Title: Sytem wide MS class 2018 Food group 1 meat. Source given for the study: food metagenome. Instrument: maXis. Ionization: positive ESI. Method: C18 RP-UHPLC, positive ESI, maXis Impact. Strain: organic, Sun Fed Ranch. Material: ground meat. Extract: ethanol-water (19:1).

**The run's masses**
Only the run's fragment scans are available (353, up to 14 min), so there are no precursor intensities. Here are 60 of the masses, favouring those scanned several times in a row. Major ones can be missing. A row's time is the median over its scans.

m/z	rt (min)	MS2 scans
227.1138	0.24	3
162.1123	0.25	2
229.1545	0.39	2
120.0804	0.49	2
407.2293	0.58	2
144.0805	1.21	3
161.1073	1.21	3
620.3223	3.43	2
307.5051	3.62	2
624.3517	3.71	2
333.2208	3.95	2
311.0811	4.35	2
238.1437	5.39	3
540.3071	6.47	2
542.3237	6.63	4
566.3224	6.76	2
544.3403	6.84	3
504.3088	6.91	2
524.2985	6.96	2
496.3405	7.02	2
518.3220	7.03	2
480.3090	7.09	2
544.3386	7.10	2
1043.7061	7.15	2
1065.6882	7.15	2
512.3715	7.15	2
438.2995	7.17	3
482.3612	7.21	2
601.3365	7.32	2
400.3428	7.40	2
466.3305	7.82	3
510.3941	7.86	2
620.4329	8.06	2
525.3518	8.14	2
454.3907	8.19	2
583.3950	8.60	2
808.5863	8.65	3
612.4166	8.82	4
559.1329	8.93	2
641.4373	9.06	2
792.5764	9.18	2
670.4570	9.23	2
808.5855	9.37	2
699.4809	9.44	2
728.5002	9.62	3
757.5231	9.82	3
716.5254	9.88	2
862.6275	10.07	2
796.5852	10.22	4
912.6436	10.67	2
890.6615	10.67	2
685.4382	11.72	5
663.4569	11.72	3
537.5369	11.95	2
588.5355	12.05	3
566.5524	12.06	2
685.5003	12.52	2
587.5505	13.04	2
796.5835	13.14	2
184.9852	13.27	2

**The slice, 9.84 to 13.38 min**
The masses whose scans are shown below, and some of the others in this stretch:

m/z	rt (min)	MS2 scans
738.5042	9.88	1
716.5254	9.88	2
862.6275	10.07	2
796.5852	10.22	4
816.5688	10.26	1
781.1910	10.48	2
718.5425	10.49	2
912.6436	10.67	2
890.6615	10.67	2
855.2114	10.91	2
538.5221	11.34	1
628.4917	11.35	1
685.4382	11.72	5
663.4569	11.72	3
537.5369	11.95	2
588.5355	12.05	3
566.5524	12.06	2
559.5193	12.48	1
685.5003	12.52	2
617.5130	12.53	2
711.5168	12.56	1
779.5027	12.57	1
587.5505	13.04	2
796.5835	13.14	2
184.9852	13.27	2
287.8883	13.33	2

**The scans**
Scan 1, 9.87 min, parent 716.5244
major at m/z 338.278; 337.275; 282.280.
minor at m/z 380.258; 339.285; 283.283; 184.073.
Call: Assigned ions: 337.275 C21H37O3+, 282.280 C18H36NO+. Tentatively CCCCCC=CCC=CCCCCCCCC(=O)OCC(O)COP(=O)(O)OCCNC(=O)CCCCCCCCCCCCCCC or a related isomer (C39H74NO8P, [M+H]+). (p = 0.63) Likely class: Glycerophospholipids.

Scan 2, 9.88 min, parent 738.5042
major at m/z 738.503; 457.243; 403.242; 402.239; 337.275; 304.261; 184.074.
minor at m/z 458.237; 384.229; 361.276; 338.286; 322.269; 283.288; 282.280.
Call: Elutes with scan 1, and together they fit one molecule, C39H74NO8P, as [M+H]+ there and [M+Na]+ here. So this ion is probably C39H74NNaO8P+.

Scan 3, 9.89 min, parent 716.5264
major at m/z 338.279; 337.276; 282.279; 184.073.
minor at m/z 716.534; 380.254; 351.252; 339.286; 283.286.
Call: Tentatively CCCCCC=CCC=CCCCCCCCC(=O)OCC(O)COP(=O)(O)OCCNC(=O)CCCCCCCCCCCCCCC or a related isomer (C39H74NO8P, [M+H]+). (p = 0.63) Likely class: Glycerophospholipids.

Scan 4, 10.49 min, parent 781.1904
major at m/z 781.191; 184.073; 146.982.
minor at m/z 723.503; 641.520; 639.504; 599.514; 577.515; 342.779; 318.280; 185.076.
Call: Reads as siloxane background ion. This scan alone may not settle the call. (p = 0.93)

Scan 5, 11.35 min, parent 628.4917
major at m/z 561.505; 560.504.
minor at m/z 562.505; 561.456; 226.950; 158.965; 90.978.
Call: Best ion formula, uncertain: C37H67NNaO5+. Another ion of the same compound would help confirm this. (p = 0.51)

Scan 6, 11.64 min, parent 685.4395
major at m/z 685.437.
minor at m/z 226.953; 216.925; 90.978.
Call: Best ion formula, uncertain: C42H63NaO4P+. Another ion of the same compound would help confirm this.

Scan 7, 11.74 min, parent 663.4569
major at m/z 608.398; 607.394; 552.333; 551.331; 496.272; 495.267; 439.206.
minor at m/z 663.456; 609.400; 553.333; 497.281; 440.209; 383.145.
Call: Neutral losses: C4H8 (butene) to 607.394. Tris(2,4-di-tert-butylphenyl)phosphate, C42H63O4P, [M+H]+, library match (level 2). SMILES CC(C)(C)c1ccc(OP(=O)(Oc2ccc(C(C)(C)C)cc2C(C)(C)C)Oc2ccc(C(C)(C)C)cc2C(C)(C)C)c(C(C)(C)C)c1 A positional isomer or stereoisomer could give the same spectrum.

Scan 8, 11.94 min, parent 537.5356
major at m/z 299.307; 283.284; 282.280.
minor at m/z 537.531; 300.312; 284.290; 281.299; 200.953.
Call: Fragment formulas: 299.307 C18H39N2O+, 282.280 C18H36NO+. Tentatively N-[2-(hexadecanoylamino)ethyl]hexadecanamide, CCCCCCCCCCCCCCCC(=O)NCCNC(=O)CCCCCCCCCCCCCCC or a related isomer (C34H68N2O2, [M+H]+). (p = 0.68) Likely class: Fatty Acyls.

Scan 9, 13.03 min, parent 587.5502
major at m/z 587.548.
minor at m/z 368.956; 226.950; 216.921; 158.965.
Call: Reads as inorganic or metal-containing ion. This scan alone may not settle the call. (p = 0.78)

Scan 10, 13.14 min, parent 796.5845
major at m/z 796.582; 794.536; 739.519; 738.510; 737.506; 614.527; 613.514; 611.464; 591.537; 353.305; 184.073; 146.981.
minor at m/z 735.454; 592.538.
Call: Assigned product ions: 737.506 C42H74O8P+, 611.464 C32H68O8P+, 353.305 C22H41O3+. Best ion formula, uncertain: C45H83NO8P+. (p = 0.84) Likely class: Glycerophospholipids.

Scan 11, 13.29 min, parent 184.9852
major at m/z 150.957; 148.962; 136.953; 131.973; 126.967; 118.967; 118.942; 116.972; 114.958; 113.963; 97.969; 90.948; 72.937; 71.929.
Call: Reads as inorganic or metal-containing ion. (p = 0.80)

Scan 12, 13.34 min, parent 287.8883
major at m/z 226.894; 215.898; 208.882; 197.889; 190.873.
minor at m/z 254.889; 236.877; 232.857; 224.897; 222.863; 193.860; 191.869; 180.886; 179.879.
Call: Reads as inorganic or metal-containing ion. (p = 0.80)

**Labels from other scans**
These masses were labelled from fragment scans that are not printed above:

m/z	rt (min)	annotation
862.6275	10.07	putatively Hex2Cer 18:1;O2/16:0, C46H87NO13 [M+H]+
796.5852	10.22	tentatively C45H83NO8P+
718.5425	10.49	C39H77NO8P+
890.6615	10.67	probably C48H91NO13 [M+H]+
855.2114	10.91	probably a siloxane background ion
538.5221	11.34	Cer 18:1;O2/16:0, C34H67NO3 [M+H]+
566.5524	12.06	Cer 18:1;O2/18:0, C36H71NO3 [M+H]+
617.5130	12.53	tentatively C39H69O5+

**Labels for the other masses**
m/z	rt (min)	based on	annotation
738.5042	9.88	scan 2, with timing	probably [M+Na]+ of the molecule that gives 716.5254 (C39H74NO8P)
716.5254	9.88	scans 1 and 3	tentatively CCCCCC=CCC=CCCCCCCCC(=O)OCC(O)COP(=O)(O)OCCNC(=O)CCCCCCCCCCCCCCC or an isomer, C39H74NO8P [M+H]+
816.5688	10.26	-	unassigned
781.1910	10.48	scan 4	probably a siloxane background ion
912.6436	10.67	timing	probably [M+Na]+ of the molecule that gives 890.6615 (C48H91NO13)
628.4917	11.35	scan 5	tentatively C37H67NNaO5+
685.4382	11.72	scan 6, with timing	probably [M+Na]+ of the molecule that gives 663.4569 (putatively Tris(2,4-di-tert-butylphenyl)phosphate), usually a lab contaminant
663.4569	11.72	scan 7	putatively Tris(2,4-di-tert-butylphenyl)phosphate, C42H63O4P [M+H]+, usually a lab contaminant
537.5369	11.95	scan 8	tentatively N-[2-(hexadecanoylamino)ethyl]hexadecanamide or an isomer, C34H68N2O2 [M+H]+, usually a lab contaminant
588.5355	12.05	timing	probably [M+Na]+ of the molecule that gives 566.5524 (Cer 18:1;O2/18:0)
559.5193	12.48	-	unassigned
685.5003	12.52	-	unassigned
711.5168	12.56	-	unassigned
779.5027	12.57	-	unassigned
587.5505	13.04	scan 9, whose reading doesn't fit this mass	unassigned
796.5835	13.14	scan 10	tentatively C45H83NO8P+
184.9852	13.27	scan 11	probably an inorganic or metal-containing ion
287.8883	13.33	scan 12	probably an inorganic or metal-containing ion

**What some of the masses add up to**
- At 9.88 min, 2 masses probably come from one molecule, tentatively CCCCCC=CCC=CCCCCCCCC(=O)OCC(O)COP(=O)(O)OCCNC(=O)CCCCCCCCCCCCCCC or an isomer (C39H74NO8P): 716.5254 [M+H]+ and 738.5042 [M+Na]+.
- At 10.67 min, 2 masses probably come from one molecule, C48H91NO13: 890.6615 [M+H]+ and 912.6436 [M+Na]+.
- At 11.72 min, 2 masses probably come from one molecule, putatively Tris(2,4-di-tert-butylphenyl)phosphate (C42H63O4P), usually a lab contaminant: 663.4569 [M+H]+ and 685.4382 [M+Na]+.
- At 12.06 min, 2 masses probably come from one molecule, Cer 18:1;O2/18:0 (C36H71NO3): 566.5524 [M+H]+ and 588.5355 [M+Na]+.